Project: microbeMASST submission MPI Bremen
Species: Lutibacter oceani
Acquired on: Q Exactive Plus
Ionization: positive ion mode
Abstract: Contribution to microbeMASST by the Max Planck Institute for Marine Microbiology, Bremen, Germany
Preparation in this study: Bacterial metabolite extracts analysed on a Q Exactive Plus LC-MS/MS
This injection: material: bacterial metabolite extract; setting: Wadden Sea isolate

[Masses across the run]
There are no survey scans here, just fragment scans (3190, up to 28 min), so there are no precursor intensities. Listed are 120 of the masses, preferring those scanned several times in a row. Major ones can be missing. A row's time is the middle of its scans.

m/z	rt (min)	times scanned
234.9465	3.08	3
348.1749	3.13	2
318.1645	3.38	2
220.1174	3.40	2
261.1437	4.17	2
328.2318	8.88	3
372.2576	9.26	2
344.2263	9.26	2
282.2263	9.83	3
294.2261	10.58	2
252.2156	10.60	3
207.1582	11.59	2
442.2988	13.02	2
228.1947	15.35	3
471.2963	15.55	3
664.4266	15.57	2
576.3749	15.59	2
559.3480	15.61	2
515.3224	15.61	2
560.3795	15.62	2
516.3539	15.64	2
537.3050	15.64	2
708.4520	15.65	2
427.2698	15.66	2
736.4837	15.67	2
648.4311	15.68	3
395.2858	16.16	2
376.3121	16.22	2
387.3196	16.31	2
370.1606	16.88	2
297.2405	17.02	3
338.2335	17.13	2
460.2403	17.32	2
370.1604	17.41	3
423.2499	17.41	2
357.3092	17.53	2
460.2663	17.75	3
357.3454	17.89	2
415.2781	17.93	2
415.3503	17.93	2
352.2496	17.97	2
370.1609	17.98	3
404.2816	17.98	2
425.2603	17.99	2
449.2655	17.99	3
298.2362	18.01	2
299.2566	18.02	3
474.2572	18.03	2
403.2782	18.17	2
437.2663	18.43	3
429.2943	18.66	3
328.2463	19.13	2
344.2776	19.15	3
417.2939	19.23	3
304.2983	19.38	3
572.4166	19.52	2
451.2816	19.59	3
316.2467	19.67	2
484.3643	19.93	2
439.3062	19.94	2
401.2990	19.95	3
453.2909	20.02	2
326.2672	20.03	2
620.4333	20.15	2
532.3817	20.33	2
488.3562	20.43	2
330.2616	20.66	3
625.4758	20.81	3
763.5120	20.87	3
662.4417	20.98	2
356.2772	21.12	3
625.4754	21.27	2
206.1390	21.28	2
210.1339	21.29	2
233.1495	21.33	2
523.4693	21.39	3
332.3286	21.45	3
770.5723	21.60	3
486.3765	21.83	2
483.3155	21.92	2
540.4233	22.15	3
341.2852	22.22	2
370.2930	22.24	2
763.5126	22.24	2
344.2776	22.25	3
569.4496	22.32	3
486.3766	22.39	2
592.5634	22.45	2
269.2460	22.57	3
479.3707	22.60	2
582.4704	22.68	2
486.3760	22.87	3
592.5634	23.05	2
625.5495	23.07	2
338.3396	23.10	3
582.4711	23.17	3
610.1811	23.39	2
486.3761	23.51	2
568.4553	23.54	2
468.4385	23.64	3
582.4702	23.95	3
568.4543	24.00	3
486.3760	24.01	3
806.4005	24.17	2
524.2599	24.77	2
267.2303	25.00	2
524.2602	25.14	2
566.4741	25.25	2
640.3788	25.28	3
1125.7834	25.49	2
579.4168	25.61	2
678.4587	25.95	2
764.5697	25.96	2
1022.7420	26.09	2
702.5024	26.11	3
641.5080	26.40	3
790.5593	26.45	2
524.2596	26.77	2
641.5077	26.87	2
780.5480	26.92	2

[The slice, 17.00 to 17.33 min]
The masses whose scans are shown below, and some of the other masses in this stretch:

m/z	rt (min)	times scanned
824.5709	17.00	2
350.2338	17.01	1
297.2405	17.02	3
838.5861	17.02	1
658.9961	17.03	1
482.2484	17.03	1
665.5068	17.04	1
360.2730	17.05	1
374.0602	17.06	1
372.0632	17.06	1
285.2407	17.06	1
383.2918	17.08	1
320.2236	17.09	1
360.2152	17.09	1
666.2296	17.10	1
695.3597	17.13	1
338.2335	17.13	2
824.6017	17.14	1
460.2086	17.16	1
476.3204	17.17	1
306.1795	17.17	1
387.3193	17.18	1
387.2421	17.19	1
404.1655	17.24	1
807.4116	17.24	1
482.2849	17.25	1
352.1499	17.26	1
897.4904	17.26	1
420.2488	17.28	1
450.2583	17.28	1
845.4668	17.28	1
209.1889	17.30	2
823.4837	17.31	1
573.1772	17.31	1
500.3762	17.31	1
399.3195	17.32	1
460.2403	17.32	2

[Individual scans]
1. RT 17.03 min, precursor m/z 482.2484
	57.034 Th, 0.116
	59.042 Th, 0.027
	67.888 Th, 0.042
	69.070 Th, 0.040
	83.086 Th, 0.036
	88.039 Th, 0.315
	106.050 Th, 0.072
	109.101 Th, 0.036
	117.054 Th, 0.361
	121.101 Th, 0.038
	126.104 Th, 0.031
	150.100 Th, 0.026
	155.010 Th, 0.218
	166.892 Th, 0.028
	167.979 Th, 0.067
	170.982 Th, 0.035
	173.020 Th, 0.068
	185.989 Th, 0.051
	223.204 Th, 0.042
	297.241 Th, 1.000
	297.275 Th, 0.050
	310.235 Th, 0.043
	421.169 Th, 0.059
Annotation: Tentatively the lipid LPS 15:1 (C21H40NO9P, [M+H]+). Estimated probability 0.63.
Annotated peaks: 57.034 C3H5O+; 88.039 C3H6NO2+; 106.050 C3H8NO3+; 117.054 C5H9O3+; 155.010 C3H8O5P+; 173.020 C3H10O6P+; 223.204 C15H27O+; 297.241 C18H33O3+

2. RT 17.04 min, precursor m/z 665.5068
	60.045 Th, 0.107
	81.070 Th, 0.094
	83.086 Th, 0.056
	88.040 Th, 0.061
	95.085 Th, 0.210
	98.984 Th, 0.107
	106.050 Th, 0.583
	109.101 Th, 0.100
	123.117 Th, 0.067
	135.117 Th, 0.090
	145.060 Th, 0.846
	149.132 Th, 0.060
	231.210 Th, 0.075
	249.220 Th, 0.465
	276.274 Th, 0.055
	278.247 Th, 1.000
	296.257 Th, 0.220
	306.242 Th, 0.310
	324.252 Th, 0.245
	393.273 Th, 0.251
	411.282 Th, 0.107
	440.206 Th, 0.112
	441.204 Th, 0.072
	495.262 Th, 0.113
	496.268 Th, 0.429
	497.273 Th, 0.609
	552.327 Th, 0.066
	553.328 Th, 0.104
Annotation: C38H69N2O7+; most likely C38H68N2O7 as [M+H]+. No structure assigned. Estimated probability 0.96. Class: Carboxylic acids and derivatives.
Annotated peaks: 60.045 C2H6NO+; 81.070 C6H9+; 83.086 C6H11+; 88.040 C3H6NO2+; 95.085 C7H11+; 106.050 C3H8NO3+; 109.101 C8H13+; 123.117 C9H15+; 135.117 C10H15+; 145.060 C5H9N2O3+; 149.132 C11H17+; 231.210 C17H27+; 249.220 C17H29O+; 278.247 C18H32NO+; 296.257 C18H34NO2+; 306.242 C19H32NO2+; 324.252 C19H34NO3+; 393.273 C22H37N2O4+
Ranked candidates for C38H68N2O7 [M+H]+: CCCCCCC=CCCCCCCCC(=O)OC(C=CCCCCCCC)CCCCCCC(=O)NCC(=O)NC(CO)C(=O)O (43%); not listed (57%)

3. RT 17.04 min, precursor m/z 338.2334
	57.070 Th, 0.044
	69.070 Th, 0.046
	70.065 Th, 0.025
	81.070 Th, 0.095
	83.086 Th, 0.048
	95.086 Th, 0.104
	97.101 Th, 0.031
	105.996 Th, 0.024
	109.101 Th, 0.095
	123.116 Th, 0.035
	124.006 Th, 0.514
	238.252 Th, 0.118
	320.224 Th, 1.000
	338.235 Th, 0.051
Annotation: C16H36NO4S+; most likely C16H35NO4S as [M+H]+. No structure assigned. Estimated probability 0.99. Class: Organic sulfonic acids and derivatives.
Annotated peaks: 57.070 C4H9+; 69.070 C5H9+; 81.070 C6H9+; 83.086 C6H11+; 95.086 C7H11+; 109.101 C8H13+; 124.006 C2H6NO3S+; 238.252 C16H32N+; 320.224 C16H34NO3S+ (H2O lost); 338.235 precursor
Ranked candidates for C16H35NO4S [M+H]+: CCCCCCCCCCCCCC(O)C(N)CS(=O)(=O)O (in silico) (14%); CCCCCCCCCCCCC(O)CC(N)CS(=O)(=O)O (in silico) (4%); not listed (82%)

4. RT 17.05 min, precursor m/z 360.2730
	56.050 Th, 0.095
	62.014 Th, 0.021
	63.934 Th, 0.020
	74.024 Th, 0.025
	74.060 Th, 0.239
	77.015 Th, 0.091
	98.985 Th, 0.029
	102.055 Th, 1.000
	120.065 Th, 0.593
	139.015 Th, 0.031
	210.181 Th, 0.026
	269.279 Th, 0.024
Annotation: C19H38NO5+; most likely C19H37NO5 as [M+H]+. No structure assigned. Estimated probability 0.95. Class: Carboxylic acids and derivatives.
Annotated peaks: 56.050 C3H6N+; 74.060 C3H8NO+; 102.055 C4H8NO2+; 120.065 C4H10NO3+
Ranked candidates for C19H37NO5 [M+H]+: CC(O)C(NC(=O)CCCCCCCCCCCCCCO)C(=O)O (in silico) (14%); CCCCCCC(O)CCCCCCCC(=O)NC(C(=O)O)C(C)O (in silico) (5%); not listed (81%)

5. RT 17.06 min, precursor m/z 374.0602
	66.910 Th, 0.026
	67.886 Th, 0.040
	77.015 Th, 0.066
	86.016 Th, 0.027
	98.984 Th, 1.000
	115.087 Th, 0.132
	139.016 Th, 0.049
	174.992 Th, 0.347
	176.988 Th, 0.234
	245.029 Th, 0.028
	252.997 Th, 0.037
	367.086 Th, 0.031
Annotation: Formula candidates: C12H18NNaO9P+ 0.12. By mass alone: 115.087 C5H11N2O+.

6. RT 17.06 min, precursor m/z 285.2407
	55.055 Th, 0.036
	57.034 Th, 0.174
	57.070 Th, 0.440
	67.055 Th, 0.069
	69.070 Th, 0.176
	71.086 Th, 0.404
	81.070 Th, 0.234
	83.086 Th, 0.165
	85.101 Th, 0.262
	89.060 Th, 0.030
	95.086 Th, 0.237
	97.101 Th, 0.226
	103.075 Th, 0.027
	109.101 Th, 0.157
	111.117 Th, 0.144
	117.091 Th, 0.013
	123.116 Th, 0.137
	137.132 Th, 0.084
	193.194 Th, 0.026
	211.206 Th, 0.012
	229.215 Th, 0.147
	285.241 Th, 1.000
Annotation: MG 14:0, C17H34O4, [M+H-H2O]+ (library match). Belongs to monoacylglycerol.
Annotated peaks: 55.055 C4H7+; 57.034 C3H5O+; 57.070 C4H9+; 67.055 C5H7+; 69.070 C5H9+; 71.086 C5H11+; 81.070 C6H9+; 83.086 C6H11+; 85.101 C6H13+; 95.086 C7H11+; 97.101 C7H13+; 103.075 C5H11O2+; 109.101 C8H13+; 111.117 C8H15+; 123.116 C9H15+; 137.132 C10H17+; 193.194 C14H25+ (C3H8O3 lost); 211.206 C14H27O+ (C3H6O2 lost); 229.215 C14H29O2+ (C3H4O lost); 285.241 precursor

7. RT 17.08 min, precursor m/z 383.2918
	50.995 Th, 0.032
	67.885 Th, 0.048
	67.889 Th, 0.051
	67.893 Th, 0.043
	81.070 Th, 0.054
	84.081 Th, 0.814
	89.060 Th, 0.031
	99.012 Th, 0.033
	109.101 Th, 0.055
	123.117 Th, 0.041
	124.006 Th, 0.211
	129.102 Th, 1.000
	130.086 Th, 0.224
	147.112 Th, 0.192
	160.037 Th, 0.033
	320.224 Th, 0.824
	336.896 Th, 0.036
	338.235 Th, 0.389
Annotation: Mass differences fit C2H7N to 338.235. By mass alone: 147.112 C6H15N2O2+, 129.102 C6H13N2O+, 109.101 C8H13+, 84.081 C5H10N+, 81.070 C6H9+. Often a marker: 84.081 (lysine or pipecolate immonium); isomers are possible.

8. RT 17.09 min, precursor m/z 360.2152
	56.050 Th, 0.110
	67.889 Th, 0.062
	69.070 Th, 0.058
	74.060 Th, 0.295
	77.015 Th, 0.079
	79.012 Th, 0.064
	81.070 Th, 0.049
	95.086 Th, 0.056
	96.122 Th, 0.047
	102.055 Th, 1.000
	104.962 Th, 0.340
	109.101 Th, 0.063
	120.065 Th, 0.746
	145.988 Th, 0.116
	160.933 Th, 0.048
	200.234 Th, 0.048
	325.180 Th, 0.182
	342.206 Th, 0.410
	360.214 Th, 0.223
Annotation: Comes out with scan 3, and together they fit one molecule, C16H35NO4S, as [M+H]+ there and [M+Na]+ here. So this ion is probably C16H35NNaO4S+.
Annotated peaks: 56.050 C3H6N+; 69.070 C5H9+; 74.060 C3H8NO+; 81.070 C6H9+; 95.086 C7H11+; 102.055 C4H8NO2+; 104.962 H2NaO3S+; 109.101 C8H13+; 120.065 C4H10NO3+; 145.988 C2H5NNaO3S+; 342.206 C16H33NNaO3S+ (H2O lost); 360.214 precursor

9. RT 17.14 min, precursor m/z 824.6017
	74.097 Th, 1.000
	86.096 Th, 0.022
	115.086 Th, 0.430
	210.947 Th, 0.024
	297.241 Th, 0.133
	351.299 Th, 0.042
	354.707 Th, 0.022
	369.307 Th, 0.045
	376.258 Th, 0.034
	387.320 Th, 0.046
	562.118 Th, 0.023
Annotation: By mass alone: 115.086 C5H11N2O+, 74.097 C4H12N+.

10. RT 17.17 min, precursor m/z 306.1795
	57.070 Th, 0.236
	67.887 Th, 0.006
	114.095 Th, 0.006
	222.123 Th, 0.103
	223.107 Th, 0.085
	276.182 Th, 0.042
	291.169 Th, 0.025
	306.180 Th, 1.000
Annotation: Best formula C16H23N3O3 as [M+H]+; not identified further.
Annotated peaks: 57.070 C4H9+; 222.123 C11H16N3O2+ (C5H8O lost); 223.107 C11H15N2O3+ (C5H9N lost); 306.180 precursor

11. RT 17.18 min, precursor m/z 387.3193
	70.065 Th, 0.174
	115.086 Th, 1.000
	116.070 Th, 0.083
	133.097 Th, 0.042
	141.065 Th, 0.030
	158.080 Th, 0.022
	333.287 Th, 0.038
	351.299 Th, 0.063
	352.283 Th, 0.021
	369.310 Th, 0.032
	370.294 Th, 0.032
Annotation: Ion formula C21H43N2O4+; adduct and structure open. Estimated probability 1.00. Class: Carboxylic acids and derivatives.
Annotated peaks: 70.065 C4H8N+; 115.086 C5H11N2O+; 116.070 C5H10NO2+; 133.097 C5H13N2O2+; 351.299 C21H39N2O2+ (2 H2O lost)

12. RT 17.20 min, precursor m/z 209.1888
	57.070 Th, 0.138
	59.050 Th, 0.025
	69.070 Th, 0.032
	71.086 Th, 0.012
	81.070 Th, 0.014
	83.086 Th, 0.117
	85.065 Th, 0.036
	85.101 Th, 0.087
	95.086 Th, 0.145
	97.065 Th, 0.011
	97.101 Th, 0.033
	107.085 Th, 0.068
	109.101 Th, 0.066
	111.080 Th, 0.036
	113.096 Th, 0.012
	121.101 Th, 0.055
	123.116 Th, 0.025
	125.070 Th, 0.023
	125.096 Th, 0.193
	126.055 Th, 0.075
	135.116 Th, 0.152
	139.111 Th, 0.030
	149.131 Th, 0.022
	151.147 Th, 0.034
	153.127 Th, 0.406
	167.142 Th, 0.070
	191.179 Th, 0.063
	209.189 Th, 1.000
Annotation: Ion formula C14H25O+; adduct and structure open. Estimated probability 1.00.
Annotated peaks: 57.070 C4H9+; 59.050 C3H7O+; 69.070 C5H9+; 83.086 C6H11+; 85.065 C5H9O+; 85.101 C6H13+; 95.086 C7H11+; 97.101 C7H13+; 107.085 C8H11+; 109.101 C8H13+; 111.080 C7H11O+ (C7H14 lost); 121.101 C9H13+ (C5H12O lost); 123.116 C9H15+ (C5H10O lost); 125.096 C8H13O+ (C6H12 lost); 135.116 C10H15+ (C4H10O lost); 139.111 C9H15O+ (C5H10 lost); 149.131 C11H17+ (C3H8O lost); 151.147 C11H19+ (C3H6O lost); 153.127 C10H17O+ (C4H8 lost); 167.142 C11H19O+ (C3H6 lost); 191.179 C14H23+ (H2O lost); 209.189 precursor

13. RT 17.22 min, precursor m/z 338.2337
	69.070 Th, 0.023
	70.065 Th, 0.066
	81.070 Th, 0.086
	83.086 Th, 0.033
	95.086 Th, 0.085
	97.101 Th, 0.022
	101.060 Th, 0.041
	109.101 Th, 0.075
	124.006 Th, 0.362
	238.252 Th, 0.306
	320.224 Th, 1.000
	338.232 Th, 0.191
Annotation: C16H36NO4S+; most likely C16H35NO4S as [M+H]+. No structure assigned. Estimated probability 0.98. Class: Organic sulfonic acids and derivatives.
Annotated peaks: 70.065 C4H8N+; 81.070 C6H9+; 95.086 C7H11+; 101.060 C5H9O2+; 109.101 C8H13+; 124.006 C2H6NO3S+; 238.252 C16H32N+; 320.224 C16H34NO3S+ (H2O lost); 338.232 precursor
Ranked candidates for C16H35NO4S [M+H]+: CCCCCCCCCCCCCC(O)C(N)CS(=O)(=O)O (in silico) (14%); CCCCCCCCCCCCC(O)CC(N)CS(=O)(=O)O (in silico) (4%); not listed (82%)

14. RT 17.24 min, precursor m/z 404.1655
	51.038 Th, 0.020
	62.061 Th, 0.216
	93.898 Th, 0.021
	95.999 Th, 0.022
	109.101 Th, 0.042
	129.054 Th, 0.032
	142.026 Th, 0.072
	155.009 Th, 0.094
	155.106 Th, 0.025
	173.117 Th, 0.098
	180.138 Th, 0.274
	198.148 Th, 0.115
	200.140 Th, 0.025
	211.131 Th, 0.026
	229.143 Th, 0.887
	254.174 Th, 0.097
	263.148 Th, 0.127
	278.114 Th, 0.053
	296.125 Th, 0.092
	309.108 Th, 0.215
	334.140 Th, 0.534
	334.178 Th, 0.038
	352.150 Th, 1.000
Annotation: Formula candidates: C19H27NNaO7+ 0.22. Mass differences fit C2H8NO4P to 263.148. By mass alone: 173.117 C9H17O3+, 62.061 C2H8NO+.

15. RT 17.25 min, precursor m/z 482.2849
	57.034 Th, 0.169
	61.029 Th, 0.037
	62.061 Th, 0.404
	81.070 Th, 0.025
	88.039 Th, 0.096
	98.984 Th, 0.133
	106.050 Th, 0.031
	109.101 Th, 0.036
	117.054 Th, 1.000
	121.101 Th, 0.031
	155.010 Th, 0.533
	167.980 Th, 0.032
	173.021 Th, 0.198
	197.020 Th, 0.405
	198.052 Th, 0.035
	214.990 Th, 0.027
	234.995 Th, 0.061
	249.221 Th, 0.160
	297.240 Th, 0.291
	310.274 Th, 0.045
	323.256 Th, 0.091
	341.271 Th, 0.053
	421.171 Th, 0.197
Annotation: Tentatively the lipid PE 17:0 (C22H44NO8P, [M+H]+). Estimated probability 0.56.
Annotated peaks: 57.034 C3H5O+; 62.061 C2H8NO+; 88.039 C3H6NO2+; 98.984 H4O4P+; 117.054 C5H9O3+; 155.010 C3H8O5P+; 173.021 C3H10O6P+; 197.020 C5H10O6P+; 249.221 C17H29O+; 310.274 C19H36NO2+; 323.256 C20H35O3+

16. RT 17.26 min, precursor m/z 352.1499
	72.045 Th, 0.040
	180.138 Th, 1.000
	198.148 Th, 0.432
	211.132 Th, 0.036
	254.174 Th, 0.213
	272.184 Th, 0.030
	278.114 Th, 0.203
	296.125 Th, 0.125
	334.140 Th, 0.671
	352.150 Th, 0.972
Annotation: Ion formula C14H27NO7P+; adduct and structure open. This ion alone may not settle the call. Estimated probability 0.97.
Annotated peaks: 72.045 C3H6NO+; 180.138 C11H18NO+; 198.148 C11H20NO2+; 254.174 C14H24NO3+ (H3PO4 lost); 278.114 C11H21NO5P+ (C3H6O2 lost); 296.125 C11H23NO6P+ (C3H4O lost); 334.140 C14H25NO6P+ (H2O lost); 352.150 precursor

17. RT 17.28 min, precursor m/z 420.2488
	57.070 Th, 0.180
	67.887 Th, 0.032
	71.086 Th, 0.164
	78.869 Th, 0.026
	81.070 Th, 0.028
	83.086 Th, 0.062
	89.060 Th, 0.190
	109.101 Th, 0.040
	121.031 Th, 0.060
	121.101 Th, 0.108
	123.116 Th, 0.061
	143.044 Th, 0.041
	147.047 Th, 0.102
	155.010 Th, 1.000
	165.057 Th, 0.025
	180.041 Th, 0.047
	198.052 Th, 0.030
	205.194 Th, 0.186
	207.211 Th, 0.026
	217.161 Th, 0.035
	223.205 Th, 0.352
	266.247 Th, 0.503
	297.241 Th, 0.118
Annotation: Ion formula C22H39KNO4+; adduct and structure open. This ion alone may not settle the call. Estimated probability 0.96.
Annotated peaks: 57.070 C4H9+; 71.086 C5H11+; 83.086 C6H11+; 109.101 C8H13+; 121.101 C9H13+; 123.116 C9H15+; 155.010 C5H8KO3+; 180.041 C7H11KNO2+; 205.194 C15H25+; 223.205 C15H27O+; 266.247 C17H32NO+; 297.241 C18H33O3+

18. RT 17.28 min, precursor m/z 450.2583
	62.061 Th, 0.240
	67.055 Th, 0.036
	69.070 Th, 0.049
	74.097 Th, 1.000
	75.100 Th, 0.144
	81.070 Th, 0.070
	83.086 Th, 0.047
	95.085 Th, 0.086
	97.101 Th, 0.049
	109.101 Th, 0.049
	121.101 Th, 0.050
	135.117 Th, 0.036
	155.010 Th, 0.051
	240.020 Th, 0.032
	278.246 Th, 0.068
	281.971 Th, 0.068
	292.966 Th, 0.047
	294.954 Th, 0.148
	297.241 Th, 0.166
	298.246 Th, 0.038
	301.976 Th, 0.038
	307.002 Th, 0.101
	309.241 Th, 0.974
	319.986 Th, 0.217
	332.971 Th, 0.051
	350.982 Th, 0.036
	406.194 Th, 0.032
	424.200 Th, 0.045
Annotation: Level 3: LPE 16:2 | C21H40NO7P | [M+H]+.
Annotated peaks: 62.061 C2H8NO+; 69.070 C5H9+; 74.097 C4H12N+; 81.070 C6H9+; 83.086 C6H11+; 95.085 C7H11+; 97.101 C7H13+; 109.101 C8H13+; 121.101 C9H13+; 155.010 C3H8O5P+; 297.241 C18H33O3+; 309.241 C19H33O3+

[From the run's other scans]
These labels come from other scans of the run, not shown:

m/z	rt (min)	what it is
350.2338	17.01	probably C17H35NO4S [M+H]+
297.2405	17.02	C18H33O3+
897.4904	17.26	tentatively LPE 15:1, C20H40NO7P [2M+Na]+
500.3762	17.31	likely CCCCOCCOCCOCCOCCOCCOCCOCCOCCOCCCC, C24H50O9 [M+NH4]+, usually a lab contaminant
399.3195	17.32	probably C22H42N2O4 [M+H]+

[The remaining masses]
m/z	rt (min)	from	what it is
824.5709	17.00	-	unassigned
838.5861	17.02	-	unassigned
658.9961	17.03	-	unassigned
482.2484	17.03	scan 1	tentatively LPS 15:1, C21H40NO9P [M+H]+
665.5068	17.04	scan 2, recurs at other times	probably C38H68N2O7 [M+H]+ (perhaps background, or a peak's tail)
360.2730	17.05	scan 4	probably C19H37NO5 [M+H]+
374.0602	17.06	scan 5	unassigned
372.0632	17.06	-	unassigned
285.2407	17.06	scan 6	putatively MG 14:0, C17H34O4 [M+H-H2O]+
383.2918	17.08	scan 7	unassigned
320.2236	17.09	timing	probably [M+H-H2O]+ of the molecule that gives 338.2335 (C16H35NO4S)
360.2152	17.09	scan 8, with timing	probably [M+Na]+ of the molecule that gives 338.2335 (C16H35NO4S)
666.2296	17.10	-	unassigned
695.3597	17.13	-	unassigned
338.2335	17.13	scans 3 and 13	probably C16H35NO4S [M+H]+
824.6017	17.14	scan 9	unassigned
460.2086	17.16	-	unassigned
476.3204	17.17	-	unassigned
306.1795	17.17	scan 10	probably C16H23N3O3 [M+H]+
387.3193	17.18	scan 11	C21H43N2O4+
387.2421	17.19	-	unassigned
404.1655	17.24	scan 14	unassigned
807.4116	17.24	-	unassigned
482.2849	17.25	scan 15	tentatively PE 17:0, C22H44NO8P [M+H]+
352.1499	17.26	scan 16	probably C14H27NO7P+
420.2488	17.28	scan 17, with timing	probably C22H39KNO4+, though it may just be [M+H-H2O]+ of the molecule that gives 897.4904 (tentatively LPE 15:1)
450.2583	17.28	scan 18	LPE 16:2, C21H40NO7P [M+H]+
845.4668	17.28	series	probably an ethoxylated polymer, in a series with steps of C2H4O
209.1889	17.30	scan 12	C14H25O+
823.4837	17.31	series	probably an ethoxylated polymer, in a series with steps of C2H4O
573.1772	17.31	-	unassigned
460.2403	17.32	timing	probably [M+Na]+ of the molecule that gives 897.4904 (tentatively LPE 15:1)

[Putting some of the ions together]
- At 17.13 min, 3 masses probably come from one molecule, C16H35NO4S: 338.2335 [M+H]+, 360.2152 [M+Na]+ and 320.2236 [M+H-H2O]+.
- At 17.26 min, 2 masses probably come from one molecule, tentatively LPE 15:1 (C20H40NO7P): 897.4904 [2M+Na]+ and 460.2403 [M+Na]+.